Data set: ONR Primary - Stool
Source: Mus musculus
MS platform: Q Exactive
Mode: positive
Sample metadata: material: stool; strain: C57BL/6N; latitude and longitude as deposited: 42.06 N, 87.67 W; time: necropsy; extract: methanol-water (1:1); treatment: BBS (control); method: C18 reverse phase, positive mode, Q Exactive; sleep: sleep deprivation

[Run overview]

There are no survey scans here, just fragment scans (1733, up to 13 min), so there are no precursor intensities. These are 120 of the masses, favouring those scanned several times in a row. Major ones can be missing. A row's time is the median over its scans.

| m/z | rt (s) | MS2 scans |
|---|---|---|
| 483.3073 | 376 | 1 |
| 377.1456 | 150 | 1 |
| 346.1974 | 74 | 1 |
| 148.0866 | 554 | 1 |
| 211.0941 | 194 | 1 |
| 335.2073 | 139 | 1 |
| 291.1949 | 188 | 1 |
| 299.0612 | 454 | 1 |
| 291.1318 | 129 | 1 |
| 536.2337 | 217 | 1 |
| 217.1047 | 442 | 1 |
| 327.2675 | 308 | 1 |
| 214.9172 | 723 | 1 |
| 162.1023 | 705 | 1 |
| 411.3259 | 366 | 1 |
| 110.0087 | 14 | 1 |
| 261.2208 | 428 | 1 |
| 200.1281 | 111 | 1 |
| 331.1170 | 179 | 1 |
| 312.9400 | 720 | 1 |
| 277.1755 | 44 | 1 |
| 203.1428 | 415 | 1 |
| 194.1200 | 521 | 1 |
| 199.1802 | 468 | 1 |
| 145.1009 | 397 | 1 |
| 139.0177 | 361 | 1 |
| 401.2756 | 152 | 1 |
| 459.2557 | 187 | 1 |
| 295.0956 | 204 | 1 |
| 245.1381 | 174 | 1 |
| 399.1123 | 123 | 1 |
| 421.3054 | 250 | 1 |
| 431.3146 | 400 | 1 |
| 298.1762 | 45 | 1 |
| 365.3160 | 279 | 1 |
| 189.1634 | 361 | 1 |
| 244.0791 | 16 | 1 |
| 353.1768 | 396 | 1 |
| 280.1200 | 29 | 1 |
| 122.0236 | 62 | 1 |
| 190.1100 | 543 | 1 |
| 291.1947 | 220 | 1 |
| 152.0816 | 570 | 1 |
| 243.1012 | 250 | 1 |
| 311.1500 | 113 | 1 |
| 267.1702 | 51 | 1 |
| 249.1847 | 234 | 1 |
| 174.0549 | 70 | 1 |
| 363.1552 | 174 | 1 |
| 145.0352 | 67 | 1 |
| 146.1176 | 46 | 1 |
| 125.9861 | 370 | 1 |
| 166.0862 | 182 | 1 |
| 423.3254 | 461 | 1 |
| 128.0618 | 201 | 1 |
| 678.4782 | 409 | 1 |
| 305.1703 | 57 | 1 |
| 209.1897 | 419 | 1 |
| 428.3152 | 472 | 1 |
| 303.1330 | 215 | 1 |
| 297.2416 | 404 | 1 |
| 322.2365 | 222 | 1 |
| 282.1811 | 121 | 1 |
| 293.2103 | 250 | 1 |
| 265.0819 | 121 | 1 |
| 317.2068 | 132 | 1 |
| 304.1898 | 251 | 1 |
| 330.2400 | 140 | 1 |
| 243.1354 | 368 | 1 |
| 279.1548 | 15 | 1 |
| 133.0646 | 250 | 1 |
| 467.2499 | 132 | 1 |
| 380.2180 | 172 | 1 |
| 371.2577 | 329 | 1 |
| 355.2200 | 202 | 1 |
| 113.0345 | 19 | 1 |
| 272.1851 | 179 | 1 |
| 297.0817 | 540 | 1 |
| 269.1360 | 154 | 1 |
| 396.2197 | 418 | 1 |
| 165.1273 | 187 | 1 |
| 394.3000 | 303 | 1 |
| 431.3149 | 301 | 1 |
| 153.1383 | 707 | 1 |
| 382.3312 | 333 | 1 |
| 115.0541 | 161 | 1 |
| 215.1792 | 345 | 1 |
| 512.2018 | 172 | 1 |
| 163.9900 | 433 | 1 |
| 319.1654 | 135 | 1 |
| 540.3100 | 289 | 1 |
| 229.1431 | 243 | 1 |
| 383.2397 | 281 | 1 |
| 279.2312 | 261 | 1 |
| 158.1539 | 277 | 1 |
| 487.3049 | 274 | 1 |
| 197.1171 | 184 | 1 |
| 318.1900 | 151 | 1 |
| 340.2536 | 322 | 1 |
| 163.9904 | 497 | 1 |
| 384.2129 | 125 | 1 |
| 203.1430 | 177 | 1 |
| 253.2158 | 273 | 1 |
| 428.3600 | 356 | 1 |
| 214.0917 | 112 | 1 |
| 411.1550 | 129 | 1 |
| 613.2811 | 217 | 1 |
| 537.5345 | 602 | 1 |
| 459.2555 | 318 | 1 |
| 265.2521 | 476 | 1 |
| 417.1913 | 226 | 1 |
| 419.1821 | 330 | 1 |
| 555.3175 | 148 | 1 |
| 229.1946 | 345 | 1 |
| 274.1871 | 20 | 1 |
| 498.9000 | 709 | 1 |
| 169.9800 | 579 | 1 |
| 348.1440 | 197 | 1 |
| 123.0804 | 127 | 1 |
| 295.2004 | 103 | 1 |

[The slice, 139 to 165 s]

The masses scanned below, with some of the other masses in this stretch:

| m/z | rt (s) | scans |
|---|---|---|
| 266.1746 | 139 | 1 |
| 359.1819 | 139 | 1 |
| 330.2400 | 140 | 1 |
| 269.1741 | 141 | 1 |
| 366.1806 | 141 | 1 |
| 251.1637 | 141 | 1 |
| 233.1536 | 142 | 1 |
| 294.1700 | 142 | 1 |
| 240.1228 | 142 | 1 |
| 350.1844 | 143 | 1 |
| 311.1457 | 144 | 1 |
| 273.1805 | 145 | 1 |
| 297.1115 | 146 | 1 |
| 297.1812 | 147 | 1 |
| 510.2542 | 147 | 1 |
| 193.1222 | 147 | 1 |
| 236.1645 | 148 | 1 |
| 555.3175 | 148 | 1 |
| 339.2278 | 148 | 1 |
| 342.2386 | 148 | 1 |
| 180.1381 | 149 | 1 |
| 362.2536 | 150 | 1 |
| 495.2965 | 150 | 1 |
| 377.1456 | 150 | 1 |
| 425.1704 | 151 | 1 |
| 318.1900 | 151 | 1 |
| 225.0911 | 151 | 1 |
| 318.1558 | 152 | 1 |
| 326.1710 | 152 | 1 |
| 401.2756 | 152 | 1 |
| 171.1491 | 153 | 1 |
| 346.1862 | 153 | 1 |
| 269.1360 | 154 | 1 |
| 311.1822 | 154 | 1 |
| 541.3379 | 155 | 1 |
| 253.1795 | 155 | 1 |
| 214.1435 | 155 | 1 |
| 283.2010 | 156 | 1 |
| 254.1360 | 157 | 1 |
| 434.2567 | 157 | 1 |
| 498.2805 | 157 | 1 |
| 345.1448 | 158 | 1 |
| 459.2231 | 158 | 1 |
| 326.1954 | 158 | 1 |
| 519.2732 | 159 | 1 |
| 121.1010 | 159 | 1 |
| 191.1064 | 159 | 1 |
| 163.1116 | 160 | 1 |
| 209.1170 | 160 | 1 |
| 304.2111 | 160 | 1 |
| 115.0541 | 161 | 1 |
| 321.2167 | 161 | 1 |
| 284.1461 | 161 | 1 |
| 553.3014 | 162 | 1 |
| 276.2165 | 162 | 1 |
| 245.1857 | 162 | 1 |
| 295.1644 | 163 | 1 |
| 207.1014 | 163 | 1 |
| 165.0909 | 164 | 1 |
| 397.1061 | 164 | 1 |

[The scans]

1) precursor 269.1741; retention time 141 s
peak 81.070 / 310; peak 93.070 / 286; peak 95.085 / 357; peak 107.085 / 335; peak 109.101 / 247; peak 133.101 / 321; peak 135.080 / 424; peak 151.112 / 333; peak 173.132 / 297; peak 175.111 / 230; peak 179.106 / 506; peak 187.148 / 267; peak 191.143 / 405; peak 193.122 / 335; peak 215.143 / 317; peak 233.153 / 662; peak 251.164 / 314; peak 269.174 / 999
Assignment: C15H25O4+; most likely C15H24O4 as [M+H]+. No structure assigned. (p = 0.89).
Annotated peaks: 81.070 C6H9+; 93.070 C7H9+; 95.085 C7H11+; 107.085 C8H11+; 109.101 C8H13+; 133.101 C10H13+; 135.080 C9H11O+; 151.112 C10H15O+; 173.132 C13H17+; 175.111 C12H15O+; 179.106 C11H15O2+ loss of C4H10O2; 187.148 C14H19+; 191.143 C13H19O+ loss of C2H6O3; 193.122 C12H17O2+ loss of C3H8O2; 215.143 C15H19O+ loss of 3 H2O; 233.153 C15H21O2+ loss of 2 H2O; 251.164 C15H23O3+ loss of H2O; 269.174 precursor
Candidates for C15H24O4 [M+H]+, with the chance of each: Deoxydihydro-artemisinin, CC1CCC2C(C)C(O)OC3OC4(C)CCC1C32O4 8%; CC1CCC2C(C)COC3OC4(C)CCC1C32OO4 3%; none of these 89%

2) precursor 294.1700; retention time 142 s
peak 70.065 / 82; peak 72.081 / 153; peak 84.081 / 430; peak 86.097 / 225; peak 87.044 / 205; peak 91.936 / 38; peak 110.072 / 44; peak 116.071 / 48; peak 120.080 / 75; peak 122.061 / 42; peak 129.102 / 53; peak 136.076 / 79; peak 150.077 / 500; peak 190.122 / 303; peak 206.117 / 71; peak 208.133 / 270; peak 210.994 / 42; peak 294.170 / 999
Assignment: Ion formula C16H24NO4+; adduct and structure open. (p = 0.98).
Annotated peaks: 70.065 C4H8N+; 72.081 C4H10N+; 84.081 C5H10N+; 86.097 C5H12N+; 87.044 C4H7O2+; 116.071 C5H10NO2+; 120.080 C8H10N+; 122.061 C7H8NO+; 136.076 C8H10NO+; 150.077 C5H12NO4+; 190.122 C12H16NO+; 206.117 C12H16NO2+ loss of C4H8O2; 208.133 C12H18NO2+ loss of C4H6O2; 294.170 precursor

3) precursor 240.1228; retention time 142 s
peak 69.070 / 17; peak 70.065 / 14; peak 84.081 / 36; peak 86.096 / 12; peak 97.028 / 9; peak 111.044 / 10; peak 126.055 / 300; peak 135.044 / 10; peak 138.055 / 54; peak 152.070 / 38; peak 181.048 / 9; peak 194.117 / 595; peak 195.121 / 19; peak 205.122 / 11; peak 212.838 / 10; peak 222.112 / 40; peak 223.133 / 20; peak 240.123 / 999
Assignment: C12H18NO4+; most likely C12H17NO4 as [M+H]+. No structure assigned. (p = 0.98).
Annotated peaks: 84.081 C5H10N+; 126.055 C6H8NO2+; 138.055 C7H8NO2+; 152.070 C8H10NO2+ loss of C4H8O2; 194.117 C11H16NO2+ loss of CH2O2; 222.112 C12H16NO3+ loss of H2O; 240.123 precursor

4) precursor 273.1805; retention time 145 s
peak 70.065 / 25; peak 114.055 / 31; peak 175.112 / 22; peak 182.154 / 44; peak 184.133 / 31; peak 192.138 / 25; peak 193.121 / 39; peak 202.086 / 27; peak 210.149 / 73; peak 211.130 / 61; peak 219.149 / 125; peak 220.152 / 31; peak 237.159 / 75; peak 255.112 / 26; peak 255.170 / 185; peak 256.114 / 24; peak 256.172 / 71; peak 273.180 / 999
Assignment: C13H25N2O4+; most likely C13H24N2O4 as [M+H]+. No structure assigned. (p = 0.86).
Annotated peaks: 70.065 C4H8N+; 114.055 C5H8NO2+; 175.112 C12H15O+; 182.154 C11H20NO+ loss of C2H5NO3; 184.133 C10H18NO2+ loss of C3H7NO2; 192.138 C12H18NO+; 193.121 C12H17O2+; 210.149 C12H20NO2+ loss of CH5NO2; 219.149 C13H19N2O+ loss of 3 H2O; 237.159 C13H21N2O2+ loss of 2 H2O; 255.170 C13H23N2O3+ loss of H2O; 273.180 precursor

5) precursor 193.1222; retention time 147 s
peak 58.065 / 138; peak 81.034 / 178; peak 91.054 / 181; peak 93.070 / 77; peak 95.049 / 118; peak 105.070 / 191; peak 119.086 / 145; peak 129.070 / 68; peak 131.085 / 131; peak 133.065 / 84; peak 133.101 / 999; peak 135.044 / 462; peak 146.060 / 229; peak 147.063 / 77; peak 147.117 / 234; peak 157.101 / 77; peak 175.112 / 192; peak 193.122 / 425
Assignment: Ion formula C12H17O2+; adduct and structure open. (p = 1.00).
Annotated peaks: 81.034 C5H5O+; 91.054 C7H7+; 93.070 C7H9+; 95.049 C6H7O+ loss of C6H10O; 105.070 C8H9+ loss of C4H8O2; 119.086 C9H11+ loss of C3H6O2; 129.070 C10H9+; 131.085 C10H11+ loss of C2H6O2; 133.065 C9H9O+ loss of C3H8O; 133.101 C10H13+ loss of C2H4O2; 135.044 C8H7O2+ loss of C4H10; 147.117 C11H15+ loss of CH2O2; 157.101 C12H13+ loss of 2 H2O; 175.112 C12H15O+ loss of H2O; 193.122 precursor

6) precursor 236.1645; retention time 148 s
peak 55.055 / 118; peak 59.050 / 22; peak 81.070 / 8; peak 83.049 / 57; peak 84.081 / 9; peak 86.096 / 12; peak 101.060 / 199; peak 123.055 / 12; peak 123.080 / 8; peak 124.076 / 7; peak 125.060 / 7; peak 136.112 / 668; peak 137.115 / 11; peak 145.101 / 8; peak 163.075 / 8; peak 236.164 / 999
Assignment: Ion formula C14H22NO2+; adduct and structure open. (p = 1.00).
Annotated peaks: 55.055 C4H7+; 83.049 C5H7O+; 101.060 C5H9O2+; 136.112 C9H14N+; 236.164 precursor

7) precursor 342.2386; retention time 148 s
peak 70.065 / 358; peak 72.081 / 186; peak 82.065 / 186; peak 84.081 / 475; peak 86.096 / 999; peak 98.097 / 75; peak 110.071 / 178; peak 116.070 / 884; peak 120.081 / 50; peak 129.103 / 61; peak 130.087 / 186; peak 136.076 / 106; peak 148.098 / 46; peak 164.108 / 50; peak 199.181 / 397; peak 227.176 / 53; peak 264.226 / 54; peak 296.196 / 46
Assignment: Tentatively Ile-Ile-Pro, CCC(C)C(N)C(=O)NC(C(=O)N1CCCC1C(=O)O)C(C)CC or a related isomer (C17H31N3O4, [M+H]+). (p = 0.52). Likely class: Carboxylic acids and derivatives.
Annotated peaks: 70.065 C4H8N+; 72.081 C4H10N+; 82.065 C5H8N+; 84.081 C5H10N+; 86.096 C5H12N+; 98.097 C6H12N+; 110.071 C5H8N3+; 116.070 C5H10NO2+; 120.081 C8H10N+; 129.103 C6H13N2O+; 130.087 C6H12NO2+; 136.076 C8H10NO+; 148.098 C6H14NO3+; 164.108 C10H14NO+; 199.181 C11H23N2O+; 227.176 C12H23N2O2+; 296.196 C15H26N3O3+ loss of C2H6O
Candidates for C17H31N3O4 [M+H]+, with the chance of each: Ile-Ile-Pro, CCC(C)C(N)C(=O)NC(C(=O)N1CCCC1C(=O)O)C(C)CC 24%; Ile-Leu-Pro, CCC(C)C(N)C(=O)NC(CC(C)C)C(=O)N1CCCC1C(=O)O 8%; Leu-Ile-Pro, CCC(C)C(NC(=O)C(N)CC(C)C)C(=O)N1CCCC1C(=O)O 5%; Leu-Leu-Pro, CC(C)CC(N)C(=O)NC(CC(C)C)C(=O)N1CCCC1C(=O)O 5%; none of these 58%

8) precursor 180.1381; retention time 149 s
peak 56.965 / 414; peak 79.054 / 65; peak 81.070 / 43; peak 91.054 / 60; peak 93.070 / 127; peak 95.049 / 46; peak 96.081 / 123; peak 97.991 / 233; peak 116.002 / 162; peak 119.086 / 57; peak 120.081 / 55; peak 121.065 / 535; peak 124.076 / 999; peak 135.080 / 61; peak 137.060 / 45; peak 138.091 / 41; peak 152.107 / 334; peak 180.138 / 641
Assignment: Ion formula C11H18NO+; adduct and structure open. (p = 0.96).
Annotated peaks: 79.054 C6H7+; 81.070 C6H9+ loss of C5H9NO; 91.054 C7H7+ loss of C4H11NO; 93.070 C7H9+ loss of C4H9NO; 95.049 C6H7O+ loss of C5H11N; 96.081 C6H10N+ loss of C5H8O; 119.086 C9H11+ loss of C2H7NO; 120.081 C8H10N+ loss of C3H8O; 121.065 C8H9O+ loss of C3H9N; 124.076 C7H10NO+ loss of C4H8; 135.080 C9H11O+ loss of C2H7N; 138.091 C8H12NO+ loss of C3H6; 152.107 C9H14NO+ loss of C2H4; 180.138 precursor

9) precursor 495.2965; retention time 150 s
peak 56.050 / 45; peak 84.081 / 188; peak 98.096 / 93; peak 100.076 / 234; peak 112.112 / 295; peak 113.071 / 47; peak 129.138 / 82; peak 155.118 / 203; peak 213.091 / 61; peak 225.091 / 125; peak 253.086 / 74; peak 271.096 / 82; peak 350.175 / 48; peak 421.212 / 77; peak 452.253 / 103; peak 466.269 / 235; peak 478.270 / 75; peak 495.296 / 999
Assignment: C28H39N4O4+; most likely C28H38N4O4 as [M+H]+. No structure assigned. (p = 0.99). Likely class: Macrolactams.
Annotated peaks: 56.050 C3H6N+; 84.081 C5H10N+; 98.096 C6H12N+; 100.076 C5H10NO+; 112.112 C7H14N+; 113.071 C5H9N2O+; 129.138 C7H17N2+; 155.118 C8H15N2O+; 213.091 C14H13O2+; 225.091 C15H13O2+; 253.086 C16H13O3+; 271.096 C16H15O4+; 350.175 C22H24NO3+; 421.212 C25H29N2O4+ loss of C3H10N2; 452.253 C26H34N3O4+ loss of C2H5N; 466.269 C27H36N3O4+ loss of CH3N; 478.270 C28H36N3O4+ loss of NH3; 495.296 precursor
Candidates for C28H38N4O4 [M+H]+, with the chance of each: O=C1CC2NCCCNCCCCN(CCCN1)C(=O)CCc1ccc(O)c(c1)Oc1ccc2cc1 (in silico) 18%; none of these 82%

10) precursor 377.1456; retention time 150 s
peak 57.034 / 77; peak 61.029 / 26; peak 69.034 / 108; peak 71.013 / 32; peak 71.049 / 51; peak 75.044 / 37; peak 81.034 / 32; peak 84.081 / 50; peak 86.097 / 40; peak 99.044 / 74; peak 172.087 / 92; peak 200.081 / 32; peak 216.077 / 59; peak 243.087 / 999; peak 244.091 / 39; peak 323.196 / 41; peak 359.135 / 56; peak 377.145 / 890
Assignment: [M+H]+ of Riboflavin (C17H20N4O6); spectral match. Cc1cc2nc3c(=O)[nH]c(=O)nc-3n(CC(O)C(O)C(O)CO)c2cc1C.
Annotated peaks: 57.034 C3H5O+; 61.029 C2H5O2+; 69.034 C4H5O+; 71.013 C3H3O2+; 71.049 C4H7O+; 75.044 C3H7O2+; 81.034 C5H5O+; 99.044 C5H7O2+; 172.087 C10H10N3+; 200.081 C11H10N3O+; 216.077 C11H10N3O2+; 243.087 C12H11N4O2+; 359.135 C17H19N4O5+ loss of H2O; 377.145 precursor

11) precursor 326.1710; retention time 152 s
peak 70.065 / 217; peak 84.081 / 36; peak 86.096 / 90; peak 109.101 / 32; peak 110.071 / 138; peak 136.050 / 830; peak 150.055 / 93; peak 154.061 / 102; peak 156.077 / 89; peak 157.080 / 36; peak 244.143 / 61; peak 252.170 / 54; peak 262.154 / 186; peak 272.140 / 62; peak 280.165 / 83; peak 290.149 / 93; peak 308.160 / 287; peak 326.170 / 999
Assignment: C15H24N3O5+; most likely C15H23N3O5 as [M+H]+. No structure assigned. (p = 0.80).
Annotated peaks: 70.065 C4H8N+; 84.081 C5H10N+; 86.096 C5H12N+; 110.071 C5H8N3+; 136.050 C6H6N3O+; 150.055 C8H8NO2+; 154.061 C6H8N3O2+; 156.077 C6H10N3O2+; 252.170 C13H22N3O2+ loss of C2H2O3; 262.154 C14H20N3O2+ loss of CH2O2 + H2O; 272.140 C15H18N3O2+ loss of 3 H2O; 280.165 C14H22N3O3+ loss of CH2O2; 290.149 C15H20N3O3+ loss of 2 H2O; 308.160 C15H22N3O4+ loss of H2O; 326.170 precursor
Candidates for C15H23N3O5 [M+H]+, with the chance of each: O=C(O)CCCCCCCC(=O)NC(Cc1cnc[nH]1)C(=O)O (in silico) 17%; none of these 83%

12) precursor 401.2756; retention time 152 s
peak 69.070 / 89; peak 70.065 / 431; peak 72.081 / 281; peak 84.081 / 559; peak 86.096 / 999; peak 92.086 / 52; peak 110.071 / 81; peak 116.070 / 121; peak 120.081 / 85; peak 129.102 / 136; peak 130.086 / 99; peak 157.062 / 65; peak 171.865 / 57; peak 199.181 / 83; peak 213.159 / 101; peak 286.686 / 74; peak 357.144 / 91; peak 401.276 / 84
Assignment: C19H37N4O5+; most likely C19H36N4O5 as [M+H]+. No structure assigned. (p = 0.96). Likely class: Polypeptides.
Annotated peaks: 69.070 C5H9+; 70.065 C4H8N+; 72.081 C4H10N+; 84.081 C5H10N+; 86.096 C5H12N+; 110.071 C5H8N3+; 116.070 C5H10NO2+; 120.081 C8H10N+; 129.102 C6H13N2O+; 130.086 C6H12NO2+; 157.062 C6H9N2O3+; 213.159 C11H21N2O2+; 401.276 precursor

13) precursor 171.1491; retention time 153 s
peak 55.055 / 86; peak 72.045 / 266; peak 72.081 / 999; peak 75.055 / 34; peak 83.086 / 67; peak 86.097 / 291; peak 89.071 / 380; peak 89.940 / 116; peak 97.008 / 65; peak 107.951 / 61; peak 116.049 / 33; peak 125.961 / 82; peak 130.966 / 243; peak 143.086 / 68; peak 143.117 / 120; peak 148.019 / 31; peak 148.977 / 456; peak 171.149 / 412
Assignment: C9H19N2O+; most likely C9H18N2O as [M+H]+. No structure assigned. (p = 0.95).
Annotated peaks: 55.055 C4H7+; 72.045 C3H6NO+ loss of C6H13N; 72.081 C4H10N+ loss of C5H9NO; 83.086 C6H11+ loss of C3H8N2O; 86.097 C5H12N+ loss of C4H7NO; 89.071 C3H9N2O+ loss of C6H10; 143.117 C7H15N2O+ loss of C2H4; 171.149 precursor

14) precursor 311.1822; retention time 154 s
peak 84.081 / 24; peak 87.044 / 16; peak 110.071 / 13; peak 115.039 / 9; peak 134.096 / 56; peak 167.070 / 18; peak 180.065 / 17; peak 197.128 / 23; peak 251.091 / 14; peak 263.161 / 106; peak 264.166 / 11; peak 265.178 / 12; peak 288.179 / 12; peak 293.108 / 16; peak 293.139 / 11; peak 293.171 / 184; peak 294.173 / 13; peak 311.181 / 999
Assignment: Ion C13H23N6O3+; neutral C13H22N6O3, RDBE 6; structure open.
Annotated peaks: 84.081 C5H10N+; 87.044 C4H7O2+; 110.071 C5H8N3+; 115.039 C5H7O3+; 134.096 C9H12N+; 167.070 C9H11O3+; 180.065 C9H10NO3+; 197.128 C10H17N2O2+; 263.161 C12H19N6O+ loss of CH4O2; 293.171 C13H21N6O2+ loss of H2O; 311.181 precursor

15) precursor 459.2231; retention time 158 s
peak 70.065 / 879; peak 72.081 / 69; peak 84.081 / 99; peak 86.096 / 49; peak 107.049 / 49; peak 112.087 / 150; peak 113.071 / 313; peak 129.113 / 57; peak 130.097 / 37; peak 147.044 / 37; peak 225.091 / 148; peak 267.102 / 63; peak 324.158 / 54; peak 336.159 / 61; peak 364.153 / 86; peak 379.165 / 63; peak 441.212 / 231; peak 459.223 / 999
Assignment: Neutral losses: H2O to 441.212. Formula candidates: C23H31N4O6+ 0.86. If right, neutral C23H30N4O6, [M+H]+. Under C23H31N4O6+: peaks explained: 441.212 C23H29N4O5+, 379.165 C22H23N2O4+, 364.153 C22H22NO4+, 336.159 C21H22NO3+, 267.102 C17H15O3+, 225.091 C15H13O2+, 147.044 C9H7O2+, 130.097 C5H12N3O+, 129.113 C5H13N4+, 113.071 C5H9N2O+, 112.087 C5H10N3+, 107.049 C7H7O+, 86.096 C5H12N+, 84.081 C5H10N+, 72.081 C4H10N+, 70.065 C4H8N+. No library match.

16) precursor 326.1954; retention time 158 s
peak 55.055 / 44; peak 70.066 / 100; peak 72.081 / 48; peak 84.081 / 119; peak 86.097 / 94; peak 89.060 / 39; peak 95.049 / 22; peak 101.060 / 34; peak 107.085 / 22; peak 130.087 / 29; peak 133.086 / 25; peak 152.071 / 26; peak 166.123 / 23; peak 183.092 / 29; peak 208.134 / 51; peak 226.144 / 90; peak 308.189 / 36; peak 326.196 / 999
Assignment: Ion formula probably C17H28NO5+. (p = 0.69).
Annotated peaks: 55.055 C4H7+; 70.066 C4H8N+; 72.081 C4H10N+; 84.081 C5H10N+; 86.097 C5H12N+; 95.049 C6H7O+; 101.060 C5H9O2+; 107.085 C8H11+; 130.087 C6H12NO2+; 152.071 C8H10NO2+; 166.123 C10H16NO+; 208.134 C12H18NO2+; 226.144 C12H20NO3+; 326.196 precursor

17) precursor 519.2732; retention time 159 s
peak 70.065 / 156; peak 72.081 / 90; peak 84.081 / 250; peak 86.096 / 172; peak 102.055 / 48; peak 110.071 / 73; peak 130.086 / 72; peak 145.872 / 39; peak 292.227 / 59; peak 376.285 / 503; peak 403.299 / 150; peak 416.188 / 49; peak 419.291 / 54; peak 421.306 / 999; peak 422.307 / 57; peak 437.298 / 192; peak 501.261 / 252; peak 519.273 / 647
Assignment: Fragments with one fitting formula: 130.086 C6H12NO2+, 110.071 C5H8N3+, 86.096 C5H12N+, 84.081 C5H10N+, 72.081 C4H10N+, 70.065 C4H8N+. Possible markers: 86.096 (leucine or isoleucine immonium), 84.081 (lysine or pipecolate immonium), 70.065 (proline immonium). Formula candidates: C24H43N2O8S+ 0.19. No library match.

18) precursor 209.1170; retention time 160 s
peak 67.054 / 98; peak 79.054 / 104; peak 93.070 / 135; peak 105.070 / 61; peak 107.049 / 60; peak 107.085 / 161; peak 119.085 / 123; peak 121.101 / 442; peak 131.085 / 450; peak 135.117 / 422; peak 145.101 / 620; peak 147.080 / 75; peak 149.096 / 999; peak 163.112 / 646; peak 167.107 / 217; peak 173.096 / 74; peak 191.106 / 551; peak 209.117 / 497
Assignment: Tentatively 12-hydroxyjasmonic acid, O=C(O)CC1CCC(=O)C1CC=CCCO or a related isomer (C12H18O4, [M+H-H2O]+). (p = 0.63).
Annotated peaks: 67.054 C5H7+; 79.054 C6H7+; 93.070 C7H9+; 105.070 C8H9+; 107.049 C7H7O+; 107.085 C8H11+; 119.085 C9H11+ loss of C3H6O3; 121.101 C9H13+ loss of C3H4O3; 131.085 C10H11+ loss of C2H6O3; 135.117 C10H15+ loss of C2H2O3; 145.101 C11H13+ loss of CH2O2 + H2O; 147.080 C10H11O+ loss of C2H6O2; 149.096 C10H13O+ loss of C2H4O2; 163.112 C11H15O+ loss of CH2O2; 167.107 C10H15O2+ loss of C2H2O; 173.096 C12H13O+ loss of 2 H2O; 191.106 C12H15O2+ loss of H2O; 209.117 precursor
Candidates for C12H18O4 [M+H-H2O]+, with the chance of each: 12-hydroxyjasmonic acid, O=C(O)CC1CCC(=O)C1CC=CCCO 22%; 4'-hydroxyjasmonic acid, CC(O)C=CCC1C(=O)CCC1CC(=O)O 6%; none of these 72%

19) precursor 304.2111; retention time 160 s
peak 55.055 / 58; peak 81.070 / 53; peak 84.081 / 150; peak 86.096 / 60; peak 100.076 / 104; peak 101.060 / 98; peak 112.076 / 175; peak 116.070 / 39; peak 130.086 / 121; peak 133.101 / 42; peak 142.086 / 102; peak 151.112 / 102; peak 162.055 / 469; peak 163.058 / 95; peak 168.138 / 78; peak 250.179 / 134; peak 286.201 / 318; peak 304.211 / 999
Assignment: C15H30NO5+; most likely C15H29NO5 as [M+H]+. No structure assigned. (p = 0.95).
Annotated peaks: 55.055 C4H7+; 81.070 C6H9+; 84.081 C5H10N+; 86.096 C5H12N+; 100.076 C5H10NO+; 101.060 C5H9O2+; 112.076 C6H10NO+; 116.070 C5H10NO2+; 130.086 C6H12NO2+; 133.101 C10H13+; 142.086 C7H12NO2+; 151.112 C10H15O+; 168.138 C10H18NO+; 250.179 C15H24NO2+ loss of 3 H2O; 286.201 C15H28NO4+ loss of H2O; 304.211 precursor

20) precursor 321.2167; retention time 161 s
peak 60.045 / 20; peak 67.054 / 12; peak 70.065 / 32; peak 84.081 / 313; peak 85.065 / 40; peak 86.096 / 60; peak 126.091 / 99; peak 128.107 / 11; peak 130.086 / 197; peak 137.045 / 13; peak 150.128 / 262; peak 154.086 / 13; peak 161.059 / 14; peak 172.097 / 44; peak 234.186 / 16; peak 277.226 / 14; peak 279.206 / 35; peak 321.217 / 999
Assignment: Ion formula probably C18H29N2O3+. Another ion of the same compound would help confirm this. (p = 0.89).
Annotated peaks: 60.045 C2H6NO+; 70.065 C4H8N+; 84.081 C5H10N+; 85.065 C5H9O+; 86.096 C5H12N+; 126.091 C7H12NO+; 130.086 C6H12NO2+; 150.128 C10H16N+; 154.086 C8H12NO2+; 161.059 C10H9O2+; 172.097 C8H14NO3+; 234.186 C15H24NO+ loss of C3H5NO2; 279.206 C16H27N2O2+ loss of C2H2O; 321.217 precursor

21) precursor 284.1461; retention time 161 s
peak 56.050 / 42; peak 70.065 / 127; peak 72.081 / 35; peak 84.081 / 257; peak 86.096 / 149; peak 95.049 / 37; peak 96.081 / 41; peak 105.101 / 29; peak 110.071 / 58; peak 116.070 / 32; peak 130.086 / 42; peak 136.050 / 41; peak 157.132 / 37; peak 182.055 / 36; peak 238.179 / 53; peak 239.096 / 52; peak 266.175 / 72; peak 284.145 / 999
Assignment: Ion formula probably C12H23NNaO5+. Another ion of the same compound would help confirm this. (p = 0.77).
Annotated peaks: 56.050 C3H6N+; 70.065 C4H8N+; 72.081 C4H10N+; 84.081 C5H10N+; 86.096 C5H12N+; 95.049 C6H7O+; 96.081 C6H10N+; 116.070 C5H10NO2+; 130.086 C6H12NO2+; 284.145 precursor

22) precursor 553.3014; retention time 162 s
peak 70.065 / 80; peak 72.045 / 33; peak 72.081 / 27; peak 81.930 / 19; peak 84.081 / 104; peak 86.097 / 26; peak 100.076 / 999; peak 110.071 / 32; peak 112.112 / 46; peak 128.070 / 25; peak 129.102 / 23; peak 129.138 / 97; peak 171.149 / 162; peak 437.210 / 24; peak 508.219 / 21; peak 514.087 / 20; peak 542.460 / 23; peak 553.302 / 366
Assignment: Fragments with one fitting formula: 171.149 C9H19N2O+, 129.138 C7H17N2+, 100.076 C5H10NO+, 84.081 C5H10N+, 70.065 C4H8N+. Formula candidates: C30H41N4O6+ 0.11. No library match.

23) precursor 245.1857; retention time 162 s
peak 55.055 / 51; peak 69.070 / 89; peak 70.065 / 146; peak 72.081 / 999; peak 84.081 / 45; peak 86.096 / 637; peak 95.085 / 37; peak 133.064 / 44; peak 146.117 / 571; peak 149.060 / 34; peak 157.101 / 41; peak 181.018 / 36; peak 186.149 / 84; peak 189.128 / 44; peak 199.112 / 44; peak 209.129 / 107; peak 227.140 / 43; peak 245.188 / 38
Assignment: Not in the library, but it fragments like Valylproline (CC(C)C(N)C(=O)N1CCCC1C(=O)O) offset by +30.0470 = +C2H6. 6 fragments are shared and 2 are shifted. That gives C12H24N2O3 ([M+H]+). Treat the relationship as a lead only.
Annotated peaks: 55.055 C4H7+; 70.065 C4H8N+; 72.081 C4H10N+; 84.081 C5H10N+; 86.096 C5H12N+; 146.117 C7H16NO2+ loss of C5H9NO; 245.188 precursor

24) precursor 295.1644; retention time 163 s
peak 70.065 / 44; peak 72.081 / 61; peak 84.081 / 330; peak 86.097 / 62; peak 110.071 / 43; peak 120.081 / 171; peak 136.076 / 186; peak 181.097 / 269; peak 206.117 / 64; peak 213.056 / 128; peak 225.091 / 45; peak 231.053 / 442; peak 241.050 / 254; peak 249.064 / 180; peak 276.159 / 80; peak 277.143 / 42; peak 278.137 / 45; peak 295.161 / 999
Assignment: Neutral losses: NH3 to 278.137. Fragments with one fitting formula: 136.076 C8H10NO+, 120.081 C8H10N+, 110.071 C5H8N3+, 86.097 C5H12N+, 84.081 C5H10N+, 72.081 C4H10N+, 70.065 C4H8N+. Possible markers: 136.076 (tyrosine immonium), 120.081 (phenylalanine immonium), 84.081 (lysine or pipecolate immonium). No formula scored well. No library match.

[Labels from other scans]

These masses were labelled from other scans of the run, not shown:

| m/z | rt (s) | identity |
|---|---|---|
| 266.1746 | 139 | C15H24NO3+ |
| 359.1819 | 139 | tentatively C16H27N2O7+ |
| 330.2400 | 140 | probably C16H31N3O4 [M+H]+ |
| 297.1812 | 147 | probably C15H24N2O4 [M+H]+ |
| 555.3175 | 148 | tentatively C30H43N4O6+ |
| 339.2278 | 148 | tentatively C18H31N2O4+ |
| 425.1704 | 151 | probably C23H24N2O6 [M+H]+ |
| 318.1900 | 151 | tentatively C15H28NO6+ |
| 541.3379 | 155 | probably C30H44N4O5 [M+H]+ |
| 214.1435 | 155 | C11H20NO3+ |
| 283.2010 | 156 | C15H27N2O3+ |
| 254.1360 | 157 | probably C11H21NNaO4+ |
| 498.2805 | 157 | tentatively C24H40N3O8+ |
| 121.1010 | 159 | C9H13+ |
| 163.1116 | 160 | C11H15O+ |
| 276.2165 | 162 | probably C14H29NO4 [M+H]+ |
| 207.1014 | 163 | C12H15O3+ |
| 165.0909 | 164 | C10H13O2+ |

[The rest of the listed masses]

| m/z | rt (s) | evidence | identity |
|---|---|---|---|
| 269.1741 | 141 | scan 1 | probably C15H24O4 [M+H]+ |
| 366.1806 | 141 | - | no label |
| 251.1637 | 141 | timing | probably [M+H-H2O]+ of the molecule that gives 269.1741 (C15H24O4) |
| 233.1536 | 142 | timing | probably [M+H-2H2O]+ of the molecule that gives 269.1741 (C15H24O4) |
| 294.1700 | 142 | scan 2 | C16H24NO4+ |
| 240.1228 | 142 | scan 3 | probably C12H17NO4 [M+H]+ |
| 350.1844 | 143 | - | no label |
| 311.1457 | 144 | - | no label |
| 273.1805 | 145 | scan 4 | probably C13H24N2O4 [M+H]+ |
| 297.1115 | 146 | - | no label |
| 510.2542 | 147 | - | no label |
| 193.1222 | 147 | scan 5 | C12H17O2+ |
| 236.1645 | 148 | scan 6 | C14H22NO2+ |
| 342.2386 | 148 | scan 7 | tentatively Ile-Ile-Pro or an isomer, C17H31N3O4 [M+H]+ |
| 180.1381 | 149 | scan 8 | C11H18NO+ |
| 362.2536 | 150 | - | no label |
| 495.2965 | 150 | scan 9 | probably C28H38N4O4 [M+H]+ |
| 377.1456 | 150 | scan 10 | putatively Riboflavin, C17H20N4O6 [M+H]+ |
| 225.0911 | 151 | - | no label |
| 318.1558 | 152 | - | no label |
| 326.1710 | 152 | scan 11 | probably C15H23N3O5 [M+H]+ |
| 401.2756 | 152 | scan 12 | probably C19H36N4O5 [M+H]+ |
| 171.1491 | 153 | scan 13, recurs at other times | probably C9H18N2O [M+H]+ (perhaps background, or a peak's tail) |
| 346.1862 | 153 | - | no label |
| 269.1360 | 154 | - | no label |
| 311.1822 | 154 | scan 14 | C13H23N6O3+ |
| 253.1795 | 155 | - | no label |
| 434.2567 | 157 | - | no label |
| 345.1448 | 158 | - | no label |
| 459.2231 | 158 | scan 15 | no label |
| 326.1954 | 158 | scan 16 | tentatively C17H28NO5+ |
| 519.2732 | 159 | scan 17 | no label |
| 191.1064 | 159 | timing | probably [M+H-2H2O]+ of the molecule that gives 209.1170 (tentatively 12-hydroxyjasmonic acid or an isomer) |
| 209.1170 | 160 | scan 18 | tentatively 12-hydroxyjasmonic acid or an isomer, C12H18O4 [M+H-H2O]+ |
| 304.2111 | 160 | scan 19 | probably C15H29NO5 [M+H]+ |
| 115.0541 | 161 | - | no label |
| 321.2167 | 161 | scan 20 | tentatively C18H29N2O3+ |
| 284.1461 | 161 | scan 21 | tentatively C12H23NNaO5+ |
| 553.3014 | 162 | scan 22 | no label |
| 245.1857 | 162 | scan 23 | probably C12H24N2O3 [M+H]+ |
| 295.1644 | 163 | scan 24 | no label |
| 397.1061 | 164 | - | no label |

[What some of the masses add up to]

- At 141 s, 3 masses probably come from one molecule, C15H24O4: 269.1741 [M+H]+, 251.1637 [M+H-H2O]+ and 233.1536 [M+H-2H2O]+.
- At 160 s, 2 masses probably come from one molecule, tentatively 12-hydroxyjasmonic acid or an isomer (C12H18O4): 209.1170 [M+H-H2O]+ and 191.1064 [M+H-2H2O]+.